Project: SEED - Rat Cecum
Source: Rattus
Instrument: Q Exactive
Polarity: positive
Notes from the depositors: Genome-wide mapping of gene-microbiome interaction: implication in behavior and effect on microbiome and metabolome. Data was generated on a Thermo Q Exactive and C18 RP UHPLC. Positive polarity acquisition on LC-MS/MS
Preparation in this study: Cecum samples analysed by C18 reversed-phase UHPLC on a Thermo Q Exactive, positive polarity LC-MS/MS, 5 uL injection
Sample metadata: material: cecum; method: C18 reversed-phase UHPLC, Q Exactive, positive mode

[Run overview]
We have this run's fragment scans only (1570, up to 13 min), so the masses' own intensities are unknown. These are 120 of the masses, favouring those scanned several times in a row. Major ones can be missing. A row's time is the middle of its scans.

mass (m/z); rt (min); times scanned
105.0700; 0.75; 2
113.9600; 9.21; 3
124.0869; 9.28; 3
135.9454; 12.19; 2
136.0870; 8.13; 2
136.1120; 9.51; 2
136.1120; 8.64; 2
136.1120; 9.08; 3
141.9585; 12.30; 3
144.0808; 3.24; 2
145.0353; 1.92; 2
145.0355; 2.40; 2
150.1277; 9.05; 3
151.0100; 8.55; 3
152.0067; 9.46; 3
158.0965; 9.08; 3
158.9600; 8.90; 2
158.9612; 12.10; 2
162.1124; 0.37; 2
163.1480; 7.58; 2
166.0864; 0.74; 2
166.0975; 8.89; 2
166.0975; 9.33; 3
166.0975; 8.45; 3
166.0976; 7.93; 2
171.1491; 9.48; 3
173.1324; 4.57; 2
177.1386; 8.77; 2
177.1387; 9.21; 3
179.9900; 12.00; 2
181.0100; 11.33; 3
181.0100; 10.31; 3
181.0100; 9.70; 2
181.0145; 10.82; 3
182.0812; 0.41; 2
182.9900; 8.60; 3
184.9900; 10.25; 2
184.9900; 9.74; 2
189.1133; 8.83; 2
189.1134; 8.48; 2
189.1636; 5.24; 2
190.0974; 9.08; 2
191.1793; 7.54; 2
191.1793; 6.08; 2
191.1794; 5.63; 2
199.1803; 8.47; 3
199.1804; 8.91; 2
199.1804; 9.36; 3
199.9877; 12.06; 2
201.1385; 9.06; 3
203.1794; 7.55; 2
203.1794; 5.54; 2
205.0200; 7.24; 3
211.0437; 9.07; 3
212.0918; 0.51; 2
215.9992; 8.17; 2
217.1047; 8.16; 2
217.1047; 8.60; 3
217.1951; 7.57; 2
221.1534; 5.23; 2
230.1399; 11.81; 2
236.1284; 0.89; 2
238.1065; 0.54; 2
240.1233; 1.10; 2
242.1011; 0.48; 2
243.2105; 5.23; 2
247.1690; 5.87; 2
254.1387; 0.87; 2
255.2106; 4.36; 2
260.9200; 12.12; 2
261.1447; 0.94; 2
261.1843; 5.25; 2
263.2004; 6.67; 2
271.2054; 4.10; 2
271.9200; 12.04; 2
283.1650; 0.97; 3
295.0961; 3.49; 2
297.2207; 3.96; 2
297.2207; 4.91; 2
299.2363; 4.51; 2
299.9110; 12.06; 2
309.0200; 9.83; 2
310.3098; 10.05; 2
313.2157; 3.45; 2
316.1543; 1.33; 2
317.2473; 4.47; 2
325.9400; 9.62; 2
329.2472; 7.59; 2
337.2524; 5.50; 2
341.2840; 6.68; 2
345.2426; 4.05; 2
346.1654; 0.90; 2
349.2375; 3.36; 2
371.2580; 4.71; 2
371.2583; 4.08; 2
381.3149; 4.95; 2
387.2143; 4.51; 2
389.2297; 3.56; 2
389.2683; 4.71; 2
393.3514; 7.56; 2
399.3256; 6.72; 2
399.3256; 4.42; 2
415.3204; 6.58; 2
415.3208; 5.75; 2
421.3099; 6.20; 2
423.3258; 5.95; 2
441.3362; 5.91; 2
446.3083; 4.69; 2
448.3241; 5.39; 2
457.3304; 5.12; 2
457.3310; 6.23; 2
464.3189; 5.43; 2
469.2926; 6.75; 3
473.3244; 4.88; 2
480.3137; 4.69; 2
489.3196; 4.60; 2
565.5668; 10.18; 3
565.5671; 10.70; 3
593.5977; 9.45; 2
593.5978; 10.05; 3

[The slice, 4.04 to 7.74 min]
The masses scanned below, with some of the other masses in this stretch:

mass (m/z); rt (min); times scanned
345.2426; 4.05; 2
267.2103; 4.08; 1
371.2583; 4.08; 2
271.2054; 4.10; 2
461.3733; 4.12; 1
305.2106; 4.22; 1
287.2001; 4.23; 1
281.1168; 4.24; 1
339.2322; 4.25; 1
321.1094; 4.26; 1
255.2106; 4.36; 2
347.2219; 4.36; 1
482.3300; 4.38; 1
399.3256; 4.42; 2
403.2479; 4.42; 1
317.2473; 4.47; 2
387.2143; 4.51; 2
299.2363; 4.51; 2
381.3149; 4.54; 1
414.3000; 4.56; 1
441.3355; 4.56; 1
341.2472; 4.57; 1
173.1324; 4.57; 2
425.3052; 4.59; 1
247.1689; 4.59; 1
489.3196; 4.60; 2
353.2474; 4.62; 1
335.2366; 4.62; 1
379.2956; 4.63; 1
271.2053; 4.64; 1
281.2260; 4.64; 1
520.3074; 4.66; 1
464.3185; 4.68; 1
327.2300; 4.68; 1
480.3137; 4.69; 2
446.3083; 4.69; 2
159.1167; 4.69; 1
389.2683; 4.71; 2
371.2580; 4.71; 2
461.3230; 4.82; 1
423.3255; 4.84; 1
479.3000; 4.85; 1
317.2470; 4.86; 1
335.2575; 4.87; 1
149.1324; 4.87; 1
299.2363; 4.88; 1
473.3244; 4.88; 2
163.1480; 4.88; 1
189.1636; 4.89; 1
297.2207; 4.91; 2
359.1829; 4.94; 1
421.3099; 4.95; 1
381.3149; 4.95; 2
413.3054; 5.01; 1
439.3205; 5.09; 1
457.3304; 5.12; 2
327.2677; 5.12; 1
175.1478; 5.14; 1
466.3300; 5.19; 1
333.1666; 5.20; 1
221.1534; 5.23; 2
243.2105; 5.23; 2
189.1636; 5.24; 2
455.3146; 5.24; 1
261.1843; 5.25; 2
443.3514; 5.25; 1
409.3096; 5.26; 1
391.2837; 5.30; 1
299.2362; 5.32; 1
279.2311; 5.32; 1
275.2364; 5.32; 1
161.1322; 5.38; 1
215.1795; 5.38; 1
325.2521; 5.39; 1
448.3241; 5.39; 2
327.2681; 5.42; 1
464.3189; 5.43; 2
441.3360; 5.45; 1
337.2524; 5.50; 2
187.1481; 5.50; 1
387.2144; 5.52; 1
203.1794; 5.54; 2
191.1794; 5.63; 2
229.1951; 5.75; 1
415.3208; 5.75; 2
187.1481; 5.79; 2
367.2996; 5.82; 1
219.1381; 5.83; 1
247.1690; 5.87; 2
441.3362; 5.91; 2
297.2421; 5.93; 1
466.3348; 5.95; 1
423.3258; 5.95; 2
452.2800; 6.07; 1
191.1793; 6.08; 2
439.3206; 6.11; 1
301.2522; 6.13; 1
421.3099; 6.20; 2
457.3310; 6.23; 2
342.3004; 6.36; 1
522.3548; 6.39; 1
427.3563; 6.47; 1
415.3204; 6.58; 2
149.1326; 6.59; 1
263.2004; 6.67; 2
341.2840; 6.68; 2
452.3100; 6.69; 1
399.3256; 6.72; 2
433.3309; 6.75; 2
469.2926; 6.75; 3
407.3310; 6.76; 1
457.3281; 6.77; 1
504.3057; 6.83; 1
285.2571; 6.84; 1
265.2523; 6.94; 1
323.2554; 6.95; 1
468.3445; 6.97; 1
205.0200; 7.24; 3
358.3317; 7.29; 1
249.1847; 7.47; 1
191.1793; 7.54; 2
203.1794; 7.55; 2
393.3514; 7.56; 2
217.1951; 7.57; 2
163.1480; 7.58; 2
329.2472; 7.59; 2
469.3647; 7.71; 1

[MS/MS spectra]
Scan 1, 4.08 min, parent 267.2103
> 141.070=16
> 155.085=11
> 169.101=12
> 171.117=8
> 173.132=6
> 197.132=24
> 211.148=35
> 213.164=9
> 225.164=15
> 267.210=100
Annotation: Ion formula C20H27+; adduct and structure open.
Annotated peaks: m/z 141.070 C11H9+ (C9H18 lost); m/z 155.085 C12H11+ (C8H16 lost); m/z 169.101 C13H13+ (C7H14 lost); m/z 171.117 C13H15+ (C7H12 lost); m/z 173.132 C13H17+ (C7H10 lost); m/z 197.132 C15H17+ (C5H10 lost); m/z 211.148 C16H19+ (C4H8 lost); m/z 213.164 C16H21+ (C4H6 lost); m/z 225.164 C17H21+ (C3H6 lost); m/z 267.210 C20H27+ (precursor)

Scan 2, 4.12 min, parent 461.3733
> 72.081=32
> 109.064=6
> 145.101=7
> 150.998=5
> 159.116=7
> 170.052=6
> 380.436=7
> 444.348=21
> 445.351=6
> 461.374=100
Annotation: Ion formula C28H49N2O3+; adduct and structure open.
Annotated peaks: m/z 72.081 C4H10N+; m/z 109.064 C7H9O+; m/z 145.101 C11H13+; m/z 444.348 C28H46NO3+ (NH3 lost); m/z 461.374 C28H49N2O3+ (precursor)

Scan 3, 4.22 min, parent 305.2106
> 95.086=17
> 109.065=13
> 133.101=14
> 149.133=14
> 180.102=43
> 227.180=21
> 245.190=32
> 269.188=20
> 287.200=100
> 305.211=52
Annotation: C19H29O3+; most likely C19H28O3 as [M+H]+. No structure assigned.
Annotated peaks: m/z 95.086 C7H11+; m/z 109.065 C7H9O+ (C12H20O2 lost); m/z 133.101 C10H13+ (C9H16O3 lost); m/z 149.133 C11H17+ (C8H12O3 lost); m/z 227.180 C17H23+ (C2H6O3 lost); m/z 245.190 C17H25O+ (C2H4O2 lost); m/z 287.200 C19H27O2+ (H2O lost); m/z 305.211 C19H29O3+ (precursor)

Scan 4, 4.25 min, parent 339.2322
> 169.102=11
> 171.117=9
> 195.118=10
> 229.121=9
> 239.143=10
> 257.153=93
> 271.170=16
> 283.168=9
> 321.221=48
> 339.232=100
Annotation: Ion formula probably C23H31O2+.
Annotated peaks: m/z 169.102 C13H13+ (C10H18O2 lost); m/z 171.117 C13H15+ (C10H16O2 lost); m/z 195.118 C15H15+ (C8H16O2 lost); m/z 229.121 C15H17O2+ (C8H14 lost); m/z 239.143 C17H19O+ (C6H12O lost); m/z 257.153 C17H21O2+ (C6H10 lost); m/z 271.170 C18H23O2+ (C5H8 lost); m/z 283.168 C19H23O2+ (C4H8 lost); m/z 321.221 C23H29O+ (H2O lost); m/z 339.232 C23H31O2+ (precursor)

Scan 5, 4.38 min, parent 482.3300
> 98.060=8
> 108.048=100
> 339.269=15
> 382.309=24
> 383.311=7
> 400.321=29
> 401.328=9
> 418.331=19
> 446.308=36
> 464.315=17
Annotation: C27H48NO4S+; most likely C27H47NO4S as [M+H]+. No structure assigned. Likely class: Steroids and steroid derivatives.
Candidates for C27H47NO4S [M+H]+, with the chance of each: 0.22 CC(CCC(=O)NCCS(C)=O)C1CCC2C3C(O)CC4CC(O)CCC4(C)C3CCC12C; 0.11 CC(CCC(=O)NCCS(C)=O)C1CCC2C3CCC4CC(O)CCC4(C)C3CC(O)C12C; 0.06 CC(CCC(=O)NCCS(C)=O)C1CCC2C3CC(O)C4CC(O)CCC4(C)C3CCC12C (in silico); 0.61 other
Annotated peaks: m/z 98.060 C5H8NO+; m/z 108.048 C3H10NOS+; m/z 339.269 C24H35O+; m/z 382.309 C26H40NO+; m/z 400.321 C26H42NO2+; m/z 418.331 C26H44NO3+ (CH4OS lost); m/z 446.308 C27H44NO2S+ (2 H2O lost)

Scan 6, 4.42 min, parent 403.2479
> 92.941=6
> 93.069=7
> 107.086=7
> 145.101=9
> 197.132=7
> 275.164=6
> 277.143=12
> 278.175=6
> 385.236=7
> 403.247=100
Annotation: Ion formula C24H35O5+; adduct and structure open.
Candidates for C24H34O5 [M+H]+, with the chance of each: 0.05 Dehydrocholic acid, CC(CCC(=O)O)C1CCC2C3C(=O)CC4CC(=O)CCC4(C)C3CC(=O)C12C; 0.04 3,12,15-Trioxo-5beta-cholan-24-oic Acid, CC(CCC(=O)O)C1CC(=O)C2C3CCC4CC(=O)CCC4(C)C3CC(=O)C12C; 0.04 CC(CCC(=O)O)C1CCC2C3CC(=O)C4CC(=O)CCC4(C)C3CC(=O)C12C; 0.87 other
Annotated peaks: m/z 93.069 C7H9+; m/z 107.086 C8H11+; m/z 145.101 C11H13+; m/z 197.132 C15H17+; m/z 275.164 C17H23O3+ (C7H12O2 lost); m/z 277.143 C16H21O4+ (C8H14O lost); m/z 385.236 C24H33O4+ (H2O lost); m/z 403.247 C24H35O5+ (precursor)

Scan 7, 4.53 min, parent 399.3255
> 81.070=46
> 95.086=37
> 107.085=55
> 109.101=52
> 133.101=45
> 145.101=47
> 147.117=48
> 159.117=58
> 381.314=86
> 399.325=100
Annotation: Level 3: related to the [M+H-2H2O]+ ion of Latimerol, CC(CCCC(CO)CO)C1CCC2C3C(O)CC4CC(O)CCC4(C)C3CC(O)C12C, with -H2O (-18.0106 Da). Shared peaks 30, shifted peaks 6. Ion formula C27H43O2+. Treat the relationship as a lead only.
Annotated peaks: m/z 95.086 C7H11+; m/z 107.085 C8H11+; m/z 109.101 C8H13+; m/z 133.101 C10H13+; m/z 145.101 C11H13+; m/z 147.117 C11H15+; m/z 159.117 C12H15+; m/z 381.314 C27H41O+ (H2O lost); m/z 399.325 C27H43O2+ (precursor)

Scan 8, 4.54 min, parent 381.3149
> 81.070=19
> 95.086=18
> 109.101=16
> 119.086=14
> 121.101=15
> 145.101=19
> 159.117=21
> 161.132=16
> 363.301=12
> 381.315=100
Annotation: Ion formula C27H41O+; adduct and structure open. Likely class: Steroids and steroid derivatives. May be an in-source fragment.
Annotated peaks: m/z 81.070 C6H9+; m/z 95.086 C7H11+; m/z 109.101 C8H13+; m/z 119.086 C9H11+; m/z 121.101 C9H13+; m/z 145.101 C11H13+; m/z 159.117 C12H15+; m/z 161.132 C12H17+; m/z 381.315 C27H41O+ (precursor)

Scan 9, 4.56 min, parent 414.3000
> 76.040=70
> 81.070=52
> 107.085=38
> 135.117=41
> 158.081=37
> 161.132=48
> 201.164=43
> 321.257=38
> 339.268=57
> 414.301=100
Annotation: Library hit: Glycoursodeoxycholic acid; C26H43NO5; [M+H-2H2O]+; O=C(O)CNC(=O)CCC(C)C1CCC2C3C(O)CC4CC(O)CCC4(C)C3CCC12C. The spectrum does not separate it from glycodeoxycholic acid (CC(CCC(=O)NCC(=O)O)C1CCC2C3CCC4CC(O)CCC4(C)C3CC(O)C12C).
Annotated peaks: m/z 76.040 C2H6NO2+; m/z 81.070 C6H9+; m/z 107.085 C8H11+; m/z 135.117 C10H15+; m/z 158.081 C7H12NO3+; m/z 161.132 C12H17+; m/z 201.164 C15H21+; m/z 321.257 C24H33+ (C2H7NO3 lost); m/z 339.268 C24H35O+ (C2H5NO2 lost); m/z 414.301 C26H40NO3+ (precursor)

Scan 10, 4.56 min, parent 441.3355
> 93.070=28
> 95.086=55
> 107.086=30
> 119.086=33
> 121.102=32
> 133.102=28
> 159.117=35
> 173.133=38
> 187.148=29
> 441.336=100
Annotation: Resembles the [M+H-H2O]+ spectrum of Asiatic Acid (CC1CCC2(C(=O)O)CCC3(C)C(=CCC4C5(C)CC(O)C(O)C(C)(CO)C5CCC43C)C2C1C, m/z 471.3469); the precursor differs by -CH2O. 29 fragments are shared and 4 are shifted. That gives C29H45O3+. The link is tentative.
Annotated peaks: m/z 93.070 C7H9+; m/z 95.086 C7H11+; m/z 107.086 C8H11+; m/z 119.086 C9H11+; m/z 121.102 C9H13+; m/z 133.102 C10H13+; m/z 159.117 C12H15+; m/z 173.133 C13H17+; m/z 187.148 C14H19+; m/z 441.336 C29H45O3+ (precursor)

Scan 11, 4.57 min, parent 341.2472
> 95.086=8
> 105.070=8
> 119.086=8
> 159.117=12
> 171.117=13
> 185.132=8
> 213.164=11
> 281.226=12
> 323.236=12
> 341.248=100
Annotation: C23H33O2+; most likely C23H36O4 as [M+H-2H2O]+. No structure assigned.
Candidates for C23H36O4 [M+H-2H2O]+, with the chance of each: 0.08 CC(CC(=O)O)C1CCC2C3C=CC4CC(O)CCC4(C)C3CC(O)C12C; 0.03 CC(CC(=O)O)C1C=CC2C3C(O)CC4CC(O)CCC4(C)C3CCC12C (in silico); 0.89 other
Annotated peaks: m/z 95.086 C7H11+; m/z 105.070 C8H9+; m/z 119.086 C9H11+; m/z 159.117 C12H15+ (C11H18O2 lost); m/z 171.117 C13H15+ (C10H18O2 lost); m/z 185.132 C14H17+ (C9H16O2 lost); m/z 213.164 C16H21+ (C7H12O2 lost); m/z 281.226 C21H29+ (C2H4O2 lost); m/z 323.236 C23H31O+ (H2O lost); m/z 341.248 C23H33O2+ (precursor)

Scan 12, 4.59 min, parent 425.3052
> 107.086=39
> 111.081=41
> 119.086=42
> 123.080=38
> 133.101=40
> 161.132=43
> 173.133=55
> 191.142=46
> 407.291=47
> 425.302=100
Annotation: Fragments with one fitting formula: 173.133 C13H17+, 161.132 C12H17+, 133.101 C10H13+, 123.080 C8H11O+, 119.086 C9H11+, 111.081 C7H11O+, 107.086 C8H11+. No confident formula. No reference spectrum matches.

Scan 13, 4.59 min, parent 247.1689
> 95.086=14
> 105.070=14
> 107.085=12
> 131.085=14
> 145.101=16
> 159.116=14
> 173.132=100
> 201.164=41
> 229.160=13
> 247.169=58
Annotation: Ion formula C16H23O2+; adduct and structure open.
Annotated peaks: m/z 95.086 C7H11+ (C9H12O2 lost); m/z 105.070 C8H9+ (C8H14O2 lost); m/z 107.085 C8H11+ (C8H12O2 lost); m/z 131.085 C10H11+ (C6H12O2 lost); m/z 145.101 C11H13+ (C5H10O2 lost); m/z 159.116 C12H15+ (C4H8O2 lost); m/z 173.132 C13H17+ (C3H6O2 lost); m/z 201.164 C15H21+ (CH2O2 lost); m/z 247.169 C16H23O2+ (precursor)

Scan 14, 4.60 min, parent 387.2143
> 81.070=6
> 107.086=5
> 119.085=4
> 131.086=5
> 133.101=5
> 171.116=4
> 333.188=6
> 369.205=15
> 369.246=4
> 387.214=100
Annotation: C21H32NaO5+; most likely C21H32O5 as [M+Na]+. No structure assigned.
Candidates for C21H32O5 [M+Na]+, with the chance of each: 0.22 Insignin A, CC(=O)C1COC(O)C2(O)C3CC=C4CC(O)CCC4(C)C3CCC12C; 0.11 Tenacigenin B, CC(=O)C1CCC23OC24CCC2CC(O)CCC2(C)C4C(O)C(O)C13C; 0.09 Lineolon, CC(=O)C1CCC2(O)C3(O)CC=C4CC(O)CCC4(C)C3CC(O)C12C; 0.04 CC(=O)C1CCC2C3CC=C4CC(O)C(O)C(O)(O)C4(C)C3CCC12C; 0.03 Bregenin, CC(=O)C1(O)C(O)CC2(O)C3CC=C4CC(O)CCC4(C)C3CCC21C; 0.51 other
Annotated peaks: m/z 81.070 C6H9+; m/z 107.086 C8H11+; m/z 119.085 C9H11+; m/z 131.086 C10H11+; m/z 133.101 C10H13+; m/z 171.116 C13H15+; m/z 369.205 C21H30NaO4+ (H2O lost); m/z 387.214 C21H32NaO5+ (precursor)

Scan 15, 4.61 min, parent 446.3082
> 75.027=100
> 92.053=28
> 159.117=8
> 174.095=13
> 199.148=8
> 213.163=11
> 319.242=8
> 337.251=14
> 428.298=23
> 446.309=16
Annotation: Ion formula probably C27H44NO2S+.
Candidates, with the chance of each: 0.17 CSCCNC(=O)CCC(C)C1CCC2C3C(O)C(O)C4CC(O)CCC4(C)C3CCC12C as [M+H-2H2O]+; 0.06 CSCCNC(=O)CCC(C)C1CCC2C3C(O)CC4CC(=O)CCC4(C)C3CCC12C as [M+H-H2O]+ (in silico); 0.77 other
Annotated peaks: m/z 75.027 C3H7S+; m/z 92.053 C3H10NS+; m/z 159.117 C12H15+; m/z 174.095 C8H16NOS+; m/z 199.148 C15H19+; m/z 213.163 C16H21+; m/z 319.242 C24H31+; m/z 428.298 C27H42NOS+ (H2O lost); m/z 446.309 C27H44NO2S+ (precursor)

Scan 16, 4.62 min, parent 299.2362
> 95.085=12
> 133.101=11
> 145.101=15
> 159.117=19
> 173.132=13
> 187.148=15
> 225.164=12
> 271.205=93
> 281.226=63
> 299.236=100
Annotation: Ion formula C21H31O+; adduct and structure open.
Annotated peaks: m/z 95.085 C7H11+; m/z 133.101 C10H13+ (C11H18O lost); m/z 145.101 C11H13+ (C10H18O lost); m/z 159.117 C12H15+ (C9H16O lost); m/z 173.132 C13H17+ (C8H14O lost); m/z 187.148 C14H19+ (C7H12O lost); m/z 225.164 C17H21+ (C4H10O lost); m/z 271.205 C19H27O+ (C2H4 lost); m/z 281.226 C21H29+ (H2O lost); m/z 299.236 C21H31O+ (precursor)

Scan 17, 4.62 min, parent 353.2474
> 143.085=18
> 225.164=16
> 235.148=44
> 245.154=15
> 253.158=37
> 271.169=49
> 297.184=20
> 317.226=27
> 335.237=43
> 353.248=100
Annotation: Ion formula C24H33O2+; adduct and structure open.
Annotated peaks: m/z 143.085 C11H11+; m/z 225.164 C17H21+ (C7H12O2 lost); m/z 235.148 C18H19+ (C6H14O2 lost); m/z 245.154 C16H21O2+ (C8H12 lost); m/z 253.158 C18H21O+ (C6H12O lost); m/z 271.169 C18H23O2+ (C6H10 lost); m/z 297.184 C20H25O2+ (C4H8 lost); m/z 317.226 C24H29+ (2 H2O lost); m/z 335.237 C24H31O+ (H2O lost); m/z 353.248 C24H33O2+ (precursor)

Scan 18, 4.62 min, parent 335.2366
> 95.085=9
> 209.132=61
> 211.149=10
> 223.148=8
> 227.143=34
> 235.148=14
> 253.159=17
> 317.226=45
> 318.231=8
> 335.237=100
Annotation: Ion formula probably C24H31O+.
Annotated peaks: m/z 95.085 C7H11+; m/z 209.132 C16H17+ (C8H14O lost); m/z 211.149 C16H19+ (C8H12O lost); m/z 223.148 C17H19+ (C7H12O lost); m/z 227.143 C16H19O+ (C8H12 lost); m/z 235.148 C18H19+ (C6H12O lost); m/z 253.159 C18H21O+ (C6H10 lost); m/z 317.226 C24H29+ (H2O lost); m/z 335.237 C24H31O+ (precursor)

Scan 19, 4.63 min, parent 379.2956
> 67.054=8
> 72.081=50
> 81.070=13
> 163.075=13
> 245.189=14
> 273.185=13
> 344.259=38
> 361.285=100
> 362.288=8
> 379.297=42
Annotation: C22H39N2O3+; most likely C22H38N2O3 as [M+H]+. No structure assigned.
Annotated peaks: m/z 67.054 C5H7+; m/z 72.081 C4H10N+; m/z 81.070 C6H9+; m/z 163.075 C10H11O2+; m/z 245.189 C17H25O+ (C5H14N2O2 lost); m/z 344.259 C22H34NO2+ (H2O + NH3 lost); m/z 361.285 C22H37N2O2+ (H2O lost); m/z 379.297 C22H39N2O3+ (precursor)

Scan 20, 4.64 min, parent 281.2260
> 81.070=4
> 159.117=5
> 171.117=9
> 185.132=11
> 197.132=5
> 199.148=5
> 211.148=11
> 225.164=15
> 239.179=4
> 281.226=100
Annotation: Ion formula C21H29+; adduct and structure open.
Annotated peaks: m/z 81.070 C6H9+; m/z 159.117 C12H15+ (C9H14 lost); m/z 171.117 C13H15+ (C8H14 lost); m/z 185.132 C14H17+ (C7H12 lost); m/z 197.132 C15H17+ (C6H12 lost); m/z 199.148 C15H19+ (C6H10 lost); m/z 211.148 C16H19+ (C5H10 lost); m/z 225.164 C17H21+ (C4H8 lost); m/z 239.179 C18H23+ (C3H6 lost); m/z 281.226 C21H29+ (precursor)

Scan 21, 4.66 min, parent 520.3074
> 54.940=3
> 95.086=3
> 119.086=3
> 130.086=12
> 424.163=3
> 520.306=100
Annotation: Fragments with one fitting formula: 130.086 C6H12NO2+, 119.086 C9H11+, 95.086 C7H11+. No confident formula. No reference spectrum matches.

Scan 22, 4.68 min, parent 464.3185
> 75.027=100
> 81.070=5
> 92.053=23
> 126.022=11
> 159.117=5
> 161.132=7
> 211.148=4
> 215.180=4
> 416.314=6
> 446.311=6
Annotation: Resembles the [M+H]+ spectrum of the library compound (CSCCNC1CCC2(C)C(C1)CC(O)C1C2CC(O)C2(C)C(C(C)CCC(=O)O)CCC12, m/z 482.3299); the precursor differs by -H2O. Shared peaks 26, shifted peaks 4. That gives C27H46NO3S+. Suggests water lost: an anhydro form, or an in-source dehydration ion of the same compound. The scaffold is a hypothesis.
Annotated peaks: m/z 75.027 C3H7S+; m/z 81.070 C6H9+; m/z 92.053 C3H10NS+; m/z 159.117 C12H15+; m/z 161.132 C12H17+; m/z 211.148 C16H19+

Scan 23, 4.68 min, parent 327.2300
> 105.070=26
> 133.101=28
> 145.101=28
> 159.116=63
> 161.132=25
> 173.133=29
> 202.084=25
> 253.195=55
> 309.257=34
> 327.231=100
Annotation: C20H32NaO2+; most likely C20H32O2 as [M+Na]+. No structure assigned.
Candidates for C20H32O2 [M+Na]+, with the chance of each: 0.44 mestanolone, CC12CCC(=O)CC1CCC1C2CCC2(C)C1CCC2(C)O; 0.26 Drostanolone, CC1CC2(C)C(CCC3C4CCC(O)C4(C)CCC32)CC1=O; 0.07 CC1CC2(C)C(=O)CCC2C2CCC3CC(O)CCC3(C)C12; 0.06 CC12CCC3C(CCC4(C)CC(O)CCC34C)C1CCC2=O; 0.17 other
Annotated peaks: m/z 105.070 C8H9+; m/z 133.101 C10H13+ (C10H19NaO2 lost); m/z 145.101 C11H13+ (C9H19NaO2 lost); m/z 159.116 C12H15+ (C8H17NaO2 lost); m/z 161.132 C12H17+ (C8H15NaO2 lost); m/z 173.133 C13H17+ (C7H15NaO2 lost); m/z 253.195 C19H25+; m/z 327.231 C20H32NaO2+ (precursor)

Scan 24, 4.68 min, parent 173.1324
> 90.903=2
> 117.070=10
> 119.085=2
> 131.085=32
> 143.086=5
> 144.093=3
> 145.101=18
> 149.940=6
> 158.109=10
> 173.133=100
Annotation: Ion formula C13H17+; adduct and structure open.
Annotated peaks: m/z 117.070 C9H9+ (C4H8 lost); m/z 119.085 C9H11+ (C4H6 lost); m/z 131.085 C10H11+ (C3H6 lost); m/z 143.086 C11H11+ (C2H6 lost); m/z 145.101 C11H13+ (C2H4 lost); m/z 158.109 C12H14+•; m/z 173.133 C13H17+ (precursor)

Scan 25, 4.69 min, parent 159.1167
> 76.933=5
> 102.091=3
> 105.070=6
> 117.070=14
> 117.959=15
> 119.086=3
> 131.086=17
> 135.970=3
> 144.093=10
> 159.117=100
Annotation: Ion formula C12H15+; adduct and structure open.
Annotated peaks: m/z 105.070 C8H9+ (C4H6 lost); m/z 117.070 C9H9+ (C3H6 lost); m/z 119.086 C9H11+ (C3H4 lost); m/z 131.086 C10H11+ (C2H4 lost); m/z 144.093 C11H12+•; m/z 159.117 C12H15+ (precursor)

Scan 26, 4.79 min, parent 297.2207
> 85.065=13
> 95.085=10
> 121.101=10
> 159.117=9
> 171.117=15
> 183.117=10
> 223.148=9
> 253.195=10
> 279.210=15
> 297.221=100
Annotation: Ion formula C21H29O+; adduct and structure open.
Annotated peaks: m/z 85.065 C5H9O+; m/z 95.085 C7H11+; m/z 121.101 C9H13+ (C12H16O lost); m/z 159.117 C12H15+ (C9H14O lost); m/z 171.117 C13H15+ (C8H14O lost); m/z 183.117 C14H15+ (C7H14O lost); m/z 223.148 C17H19+ (C4H10O lost); m/z 253.195 C19H25+ (C2H4O lost); m/z 279.210 C21H27+ (H2O lost); m/z 297.221 C21H29O+ (precursor)

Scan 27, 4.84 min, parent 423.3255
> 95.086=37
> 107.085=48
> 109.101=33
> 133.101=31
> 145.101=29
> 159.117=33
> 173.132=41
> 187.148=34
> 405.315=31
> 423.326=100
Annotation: Ion formula C29H43O2+; adduct and structure open.
Annotated peaks: m/z 95.086 C7H11+; m/z 107.085 C8H11+; m/z 109.101 C8H13+; m/z 133.101 C10H13+; m/z 145.101 C11H13+; m/z 159.117 C12H15+; m/z 173.132 C13H17+; m/z 187.148 C14H19+; m/z 405.315 C29H41O+ (H2O lost); m/z 423.326 C29H43O2+ (precursor)

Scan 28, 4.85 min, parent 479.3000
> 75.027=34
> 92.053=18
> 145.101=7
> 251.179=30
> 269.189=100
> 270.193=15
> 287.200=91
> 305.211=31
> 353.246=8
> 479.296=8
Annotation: C27H43O7+; most likely C27H42O7 as [M+H]+. No structure assigned.
Annotated peaks: m/z 145.101 C11H13+; m/z 251.179 C19H23+; m/z 269.189 C19H25O+; m/z 287.200 C19H27O2+ (C8H16O5 lost); m/z 305.211 C19H29O3+ (C8H14O4 lost); m/z 353.246 C24H33O2+; m/z 479.296 C27H43O7+ (precursor)

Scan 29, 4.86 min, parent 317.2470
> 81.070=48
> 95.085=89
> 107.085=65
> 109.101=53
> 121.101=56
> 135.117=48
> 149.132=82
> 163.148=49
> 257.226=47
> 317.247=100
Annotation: Ion formula C21H33O2+; adduct and structure open.
Annotated peaks: m/z 81.070 C6H9+; m/z 95.085 C7H11+; m/z 107.085 C8H11+; m/z 109.101 C8H13+; m/z 121.101 C9H13+ (C12H20O2 lost); m/z 135.117 C10H15+ (C11H18O2 lost); m/z 149.132 C11H17+ (C10H16O2 lost); m/z 163.148 C12H19+ (C9H14O2 lost); m/z 257.226 C19H29+ (C2H4O2 lost); m/z 317.247 C21H33O2+ (precursor)

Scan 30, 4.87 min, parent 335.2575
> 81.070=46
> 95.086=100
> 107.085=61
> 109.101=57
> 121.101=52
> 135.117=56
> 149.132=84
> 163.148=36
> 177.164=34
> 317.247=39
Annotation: Ion formula C21H35O3+; adduct and structure open.
Annotated peaks: m/z 81.070 C6H9+; m/z 95.086 C7H11+; m/z 107.085 C8H11+; m/z 109.101 C8H13+; m/z 121.101 C9H13+; m/z 135.117 C10H15+; m/z 149.132 C11H17+ (C10H18O3 lost); m/z 163.148 C12H19+ (C9H16O3 lost); m/z 177.164 C13H21+ (C8H14O3 lost); m/z 317.247 C21H33O2+ (H2O lost)

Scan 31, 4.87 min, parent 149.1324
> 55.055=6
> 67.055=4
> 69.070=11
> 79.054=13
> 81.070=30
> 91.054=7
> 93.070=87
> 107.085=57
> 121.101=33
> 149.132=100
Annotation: Ion formula C11H17+; adduct and structure open.
Annotated peaks: m/z 55.055 C4H7+ (C7H10 lost); m/z 67.055 C5H7+ (C6H10 lost); m/z 69.070 C5H9+ (C6H8 lost); m/z 79.054 C6H7+ (C5H10 lost); m/z 81.070 C6H9+ (C5H8 lost); m/z 91.054 C7H7+ (C4H10 lost); m/z 93.070 C7H9+ (C4H8 lost); m/z 107.085 C8H11+ (C3H6 lost); m/z 121.101 C9H13+ (C2H4 lost); m/z 149.132 C11H17+ (precursor)

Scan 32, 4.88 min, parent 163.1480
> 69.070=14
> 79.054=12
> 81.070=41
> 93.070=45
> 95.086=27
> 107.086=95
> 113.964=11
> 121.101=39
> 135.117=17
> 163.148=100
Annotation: Ion formula C12H19+; adduct and structure open.
Annotated peaks: m/z 69.070 C5H9+ (C7H10 lost); m/z 79.054 C6H7+ (C6H12 lost); m/z 81.070 C6H9+ (C6H10 lost); m/z 93.070 C7H9+ (C5H10 lost); m/z 95.086 C7H11+ (C5H8 lost); m/z 107.086 C8H11+ (C4H8 lost); m/z 121.101 C9H13+ (C3H6 lost); m/z 135.117 C10H15+ (C2H4 lost); m/z 163.148 C12H19+ (precursor)

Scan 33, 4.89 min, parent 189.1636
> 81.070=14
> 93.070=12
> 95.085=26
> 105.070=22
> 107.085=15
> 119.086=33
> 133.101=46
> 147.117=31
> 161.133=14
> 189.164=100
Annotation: Ion formula C14H21+; adduct and structure open.
Annotated peaks: m/z 81.070 C6H9+ (C8H12 lost); m/z 93.070 C7H9+ (C7H12 lost); m/z 95.085 C7H11+ (C7H10 lost); m/z 105.070 C8H9+ (C6H12 lost); m/z 107.085 C8H11+ (C6H10 lost); m/z 119.086 C9H11+ (C5H10 lost); m/z 133.101 C10H13+ (C4H8 lost); m/z 147.117 C11H15+ (C3H6 lost); m/z 161.133 C12H17+ (C2H4 lost); m/z 189.164 C14H21+ (precursor)

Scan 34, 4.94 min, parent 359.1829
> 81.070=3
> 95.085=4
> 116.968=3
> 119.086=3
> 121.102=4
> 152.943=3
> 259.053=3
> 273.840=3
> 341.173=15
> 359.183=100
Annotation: Ion formula C19H28NaO5+; adduct and structure open.
Annotated peaks: m/z 81.070 C6H9+; m/z 95.085 C7H11+; m/z 119.086 C9H11+; m/z 121.102 C9H13+; m/z 341.173 C19H26NaO4+ (H2O lost); m/z 359.183 C19H28NaO5+ (precursor)

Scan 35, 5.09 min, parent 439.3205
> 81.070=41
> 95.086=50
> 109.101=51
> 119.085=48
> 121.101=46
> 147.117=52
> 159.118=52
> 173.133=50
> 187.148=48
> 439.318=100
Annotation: Fragments with one fitting formula: 173.133 C13H17+, 147.117 C11H15+, 121.101 C9H13+, 119.085 C9H11+, 109.101 C8H13+, 95.086 C7H11+, 81.070 C6H9+. No confident formula. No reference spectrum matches.

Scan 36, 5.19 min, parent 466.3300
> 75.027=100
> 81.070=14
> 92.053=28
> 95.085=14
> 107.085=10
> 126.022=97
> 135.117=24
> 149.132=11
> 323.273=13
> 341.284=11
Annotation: Fragments with one fitting formula: 149.132 C11H17+, 135.117 C10H15+, 107.085 C8H11+, 95.085 C7H11+, 81.070 C6H9+. No confident formula. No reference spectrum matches.

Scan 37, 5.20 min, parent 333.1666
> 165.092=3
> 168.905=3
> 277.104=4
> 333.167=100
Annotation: Ion formula C17H26NaO5+; adduct and structure open.
Annotated peaks: m/z 165.092 C10H13O2+ (C7H13NaO3 lost); m/z 277.104 C13H18NaO5+ (C4H8 lost); m/z 333.167 C17H26NaO5+ (precursor)

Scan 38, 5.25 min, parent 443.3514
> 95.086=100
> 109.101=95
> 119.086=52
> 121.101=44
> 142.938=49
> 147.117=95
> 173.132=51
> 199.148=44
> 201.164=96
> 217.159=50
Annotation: C29H47O3+; most likely C29H46O3 as [M+H]+. No structure assigned.
Annotated peaks: m/z 95.086 C7H11+; m/z 109.101 C8H13+; m/z 119.086 C9H11+; m/z 121.101 C9H13+; m/z 147.117 C11H15+; m/z 173.132 C13H17+; m/z 199.148 C15H19+; m/z 201.164 C15H21+; m/z 217.159 C15H21O+

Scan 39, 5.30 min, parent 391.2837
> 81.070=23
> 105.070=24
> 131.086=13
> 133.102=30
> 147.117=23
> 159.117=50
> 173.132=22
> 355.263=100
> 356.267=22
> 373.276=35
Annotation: C24H39O4+; most likely C24H38O4 as [M+H]+. No structure assigned.
Candidates for C24H38O4 [M+H]+, with the chance of each: 0.09 CC(CCC(=O)O)C1CCC2C3CC(=O)C4CC(O)CCC4(C)C3CCC12C; 0.05 3beta,7beta-Dihydroxychol-5-en-24-oic Acid, CC(CCC(=O)O)C1CCC2C3C(O)C=C4CC(O)CCC4(C)C3CCC12C; 0.86 other
Annotated peaks: m/z 81.070 C6H9+; m/z 105.070 C8H9+; m/z 131.086 C10H11+; m/z 133.102 C10H13+; m/z 147.117 C11H15+; m/z 159.117 C12H15+; m/z 173.132 C13H17+; m/z 355.263 C24H35O2+ (2 H2O lost)

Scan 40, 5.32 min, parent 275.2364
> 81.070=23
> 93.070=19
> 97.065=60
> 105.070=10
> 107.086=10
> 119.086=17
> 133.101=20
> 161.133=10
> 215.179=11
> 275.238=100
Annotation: Ion formula C19H31O+; adduct and structure open.
Annotated peaks: m/z 81.070 C6H9+ (C13H22O lost); m/z 93.070 C7H9+ (C12H22O lost); m/z 97.065 C6H9O+ (C13H22 lost); m/z 105.070 C8H9+ (C11H22O lost); m/z 107.086 C8H11+ (C11H20O lost); m/z 119.086 C9H11+ (C10H20O lost); m/z 133.101 C10H13+ (C9H18O lost); m/z 161.133 C12H17+ (C7H14O lost); m/z 215.179 C16H23+ (C3H8O lost); m/z 275.238 C19H31O+ (precursor)

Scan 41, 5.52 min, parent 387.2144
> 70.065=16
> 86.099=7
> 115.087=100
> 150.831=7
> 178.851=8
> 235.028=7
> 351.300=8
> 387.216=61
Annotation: Fragments with one fitting formula: 115.087 C5H11N2O+, 70.065 C4H8N+. Often a marker: 70.065 (proline immonium); isomers are possible. No confident formula. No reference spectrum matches.

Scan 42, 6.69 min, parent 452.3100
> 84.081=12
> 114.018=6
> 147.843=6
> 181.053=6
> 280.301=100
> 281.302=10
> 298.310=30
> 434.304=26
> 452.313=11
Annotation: Fragments with one fitting formula: 114.018 C4H4NO3+, 84.081 C5H10N+. No confident formula. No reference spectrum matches.

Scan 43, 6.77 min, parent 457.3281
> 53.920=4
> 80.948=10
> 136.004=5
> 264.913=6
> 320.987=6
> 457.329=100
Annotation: Ion formula probably C27H46NaO4+. Another ion of the same compound would help confirm this.

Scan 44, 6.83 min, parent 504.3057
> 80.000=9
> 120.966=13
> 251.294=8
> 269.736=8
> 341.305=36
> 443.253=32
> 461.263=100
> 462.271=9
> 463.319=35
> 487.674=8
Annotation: Probably LPE 18:0, C23H48NO7P, as [M+Na]+. This scan alone may not settle the call.
Annotated peaks: m/z 341.305 C21H41O3+ (C2H7NNaO4P lost); m/z 443.253 C21H41NaO6P+ (C2H7NO lost); m/z 461.263 C21H43NaO7P+ (C2H5N lost)

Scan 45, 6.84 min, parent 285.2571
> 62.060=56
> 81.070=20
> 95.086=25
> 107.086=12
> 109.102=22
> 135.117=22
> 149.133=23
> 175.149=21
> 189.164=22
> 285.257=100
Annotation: Ion formula C21H33+; adduct and structure open.
Candidates, with the chance of each: 0.45 pregnanediol, CC(O)C1CCC2C3CCC4CC(O)CCC4(C)C3CCC12C as [M+H-2H2O]+; 0.04 5alpha-pregnene-3beta-ol, C=CC1CCC2C3CCC4CC(O)CCC4(C)C3CCC12C as [M+H-H2O]+; 0.51 other
Annotated peaks: m/z 81.070 C6H9+; m/z 95.086 C7H11+ (C14H22 lost); m/z 107.086 C8H11+ (C13H22 lost); m/z 109.102 C8H13+ (C13H20 lost); m/z 135.117 C10H15+ (C11H18 lost); m/z 149.133 C11H17+ (C10H16 lost); m/z 175.149 C13H19+ (C8H14 lost); m/z 189.164 C14H21+ (C7H12 lost); m/z 285.257 C21H33+ (precursor)

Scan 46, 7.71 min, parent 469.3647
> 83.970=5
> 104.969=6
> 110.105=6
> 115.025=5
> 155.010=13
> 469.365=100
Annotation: Ion formula probably C29H50NaO3+.

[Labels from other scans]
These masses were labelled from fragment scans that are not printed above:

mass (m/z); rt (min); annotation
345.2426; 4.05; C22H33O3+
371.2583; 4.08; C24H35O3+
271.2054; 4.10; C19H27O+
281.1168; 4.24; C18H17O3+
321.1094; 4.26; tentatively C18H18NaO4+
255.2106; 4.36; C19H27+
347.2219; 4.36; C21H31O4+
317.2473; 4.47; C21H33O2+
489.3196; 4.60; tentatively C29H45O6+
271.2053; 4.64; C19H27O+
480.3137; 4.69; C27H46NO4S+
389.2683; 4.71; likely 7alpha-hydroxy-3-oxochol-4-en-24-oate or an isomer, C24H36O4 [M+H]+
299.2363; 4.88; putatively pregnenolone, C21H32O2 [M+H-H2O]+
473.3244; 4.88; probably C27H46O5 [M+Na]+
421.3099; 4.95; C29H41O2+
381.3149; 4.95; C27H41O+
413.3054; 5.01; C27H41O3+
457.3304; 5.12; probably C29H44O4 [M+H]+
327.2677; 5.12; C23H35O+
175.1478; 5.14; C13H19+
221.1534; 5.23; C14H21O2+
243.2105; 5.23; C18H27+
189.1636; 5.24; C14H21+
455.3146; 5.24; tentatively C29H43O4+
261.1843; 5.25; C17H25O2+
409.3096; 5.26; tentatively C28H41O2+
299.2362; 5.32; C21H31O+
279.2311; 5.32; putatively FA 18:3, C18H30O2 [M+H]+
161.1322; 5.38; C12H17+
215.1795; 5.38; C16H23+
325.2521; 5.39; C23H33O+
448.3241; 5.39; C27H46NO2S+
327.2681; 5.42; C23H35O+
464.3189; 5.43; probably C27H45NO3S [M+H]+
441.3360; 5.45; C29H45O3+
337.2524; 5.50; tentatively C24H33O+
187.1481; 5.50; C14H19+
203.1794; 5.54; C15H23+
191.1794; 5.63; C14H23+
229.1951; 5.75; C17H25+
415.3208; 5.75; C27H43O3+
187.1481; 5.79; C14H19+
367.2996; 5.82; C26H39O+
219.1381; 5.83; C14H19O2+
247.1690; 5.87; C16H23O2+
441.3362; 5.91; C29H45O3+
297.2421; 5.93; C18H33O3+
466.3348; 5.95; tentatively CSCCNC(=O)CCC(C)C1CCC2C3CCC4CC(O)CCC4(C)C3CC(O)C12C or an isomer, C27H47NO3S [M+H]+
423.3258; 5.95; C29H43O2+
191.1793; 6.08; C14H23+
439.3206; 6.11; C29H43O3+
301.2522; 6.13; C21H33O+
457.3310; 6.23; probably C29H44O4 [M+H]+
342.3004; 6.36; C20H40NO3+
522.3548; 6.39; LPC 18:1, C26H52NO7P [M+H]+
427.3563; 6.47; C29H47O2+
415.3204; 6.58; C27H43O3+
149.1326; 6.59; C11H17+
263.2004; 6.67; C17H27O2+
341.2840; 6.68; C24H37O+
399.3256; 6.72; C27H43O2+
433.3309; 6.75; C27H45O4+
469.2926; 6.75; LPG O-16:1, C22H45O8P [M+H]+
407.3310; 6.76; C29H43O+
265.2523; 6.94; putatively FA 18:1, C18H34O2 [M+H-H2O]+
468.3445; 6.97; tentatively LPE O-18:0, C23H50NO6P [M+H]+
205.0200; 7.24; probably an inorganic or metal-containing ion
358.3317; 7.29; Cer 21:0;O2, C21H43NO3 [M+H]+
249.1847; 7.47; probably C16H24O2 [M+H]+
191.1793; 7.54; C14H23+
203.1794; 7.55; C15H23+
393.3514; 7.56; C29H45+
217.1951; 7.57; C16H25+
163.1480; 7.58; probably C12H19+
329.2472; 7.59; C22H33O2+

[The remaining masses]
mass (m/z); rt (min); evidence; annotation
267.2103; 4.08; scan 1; C20H27+
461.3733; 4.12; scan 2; C28H49N2O3+
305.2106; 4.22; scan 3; probably C19H28O3 [M+H]+
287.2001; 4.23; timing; probably [M+H-H2O]+ of the molecule that gives 305.2106 (C19H28O3)
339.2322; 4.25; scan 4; tentatively C23H31O2+
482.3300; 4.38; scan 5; probably C27H47NO4S [M+H]+
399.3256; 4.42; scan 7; C27H43O2+
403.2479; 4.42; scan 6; C24H35O5+
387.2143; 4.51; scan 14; probably C21H32O5 [M+Na]+
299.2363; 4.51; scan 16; C21H31O+
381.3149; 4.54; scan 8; C27H41O+
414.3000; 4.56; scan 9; putatively Glycoursodeoxycholic acid or an isomer, C26H43NO5 [M+H-2H2O]+
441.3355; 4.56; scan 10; C29H45O3+
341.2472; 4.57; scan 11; probably C23H36O4 [M+H-2H2O]+
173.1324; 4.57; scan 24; C13H17+
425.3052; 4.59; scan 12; unassigned
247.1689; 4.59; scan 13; C16H23O2+
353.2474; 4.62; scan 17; C24H33O2+
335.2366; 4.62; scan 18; tentatively C24H31O+
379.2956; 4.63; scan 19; probably C22H38N2O3 [M+H]+
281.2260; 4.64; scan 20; C21H29+
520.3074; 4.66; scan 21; unassigned
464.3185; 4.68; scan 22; C27H46NO3S+
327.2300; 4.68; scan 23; probably C20H32O2 [M+Na]+
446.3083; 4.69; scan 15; tentatively C27H44NO2S+
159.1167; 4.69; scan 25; C12H15+
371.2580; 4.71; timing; probably [M+H-H2O]+ of the molecule that gives 389.2683 (likely 7alpha-hydroxy-3-oxochol-4-en-24-oate or an isomer)
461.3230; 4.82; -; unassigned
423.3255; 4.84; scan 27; C29H43O2+
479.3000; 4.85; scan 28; probably C27H42O7 [M+H]+
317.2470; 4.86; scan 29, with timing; probably [M+H]+ of the molecule that gives 299.2363 (putatively pregnenolone)
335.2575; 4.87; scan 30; C21H35O3+
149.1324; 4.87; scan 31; C11H17+
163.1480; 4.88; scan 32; C12H19+
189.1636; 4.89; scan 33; C14H21+
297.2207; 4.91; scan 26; C21H29O+
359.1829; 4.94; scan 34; C19H28NaO5+
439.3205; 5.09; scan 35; unassigned
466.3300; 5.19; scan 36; unassigned
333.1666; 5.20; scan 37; C17H26NaO5+
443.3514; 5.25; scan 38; probably C29H46O3 [M+H]+
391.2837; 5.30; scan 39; probably C24H38O4 [M+H]+
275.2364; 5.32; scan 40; C19H31O+
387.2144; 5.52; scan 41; unassigned
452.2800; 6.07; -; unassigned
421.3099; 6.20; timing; probably [M+H-2H2O]+ of the molecule that gives 457.3310 (C29H44O4)
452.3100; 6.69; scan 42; unassigned
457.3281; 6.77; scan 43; tentatively C27H46NaO4+
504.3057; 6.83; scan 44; likely LPE 18:0, C23H48NO7P [M+Na]+
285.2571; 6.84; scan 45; C21H33+
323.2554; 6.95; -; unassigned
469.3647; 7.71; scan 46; tentatively C29H50NaO3+

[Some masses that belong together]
- At 4.22 min, 2 masses probably come from one molecule, C19H28O3: 305.2106 [M+H]+ and 287.2001 [M+H-H2O]+.
- At 4.71 min, 2 masses probably come from one molecule, likely 7alpha-hydroxy-3-oxochol-4-en-24-oate or an isomer (C24H36O4): 389.2683 [M+H]+ and 371.2580 [M+H-H2O]+.
- At 4.88 min, 2 masses probably come from one molecule, putatively pregnenolone (C21H32O2): 299.2363 [M+H-H2O]+ and 317.2470 [M+H]+.
- At 6.23 min, 2 masses probably come from one molecule, C29H44O4: 457.3310 [M+H]+ and 421.3099 [M+H-2H2O]+.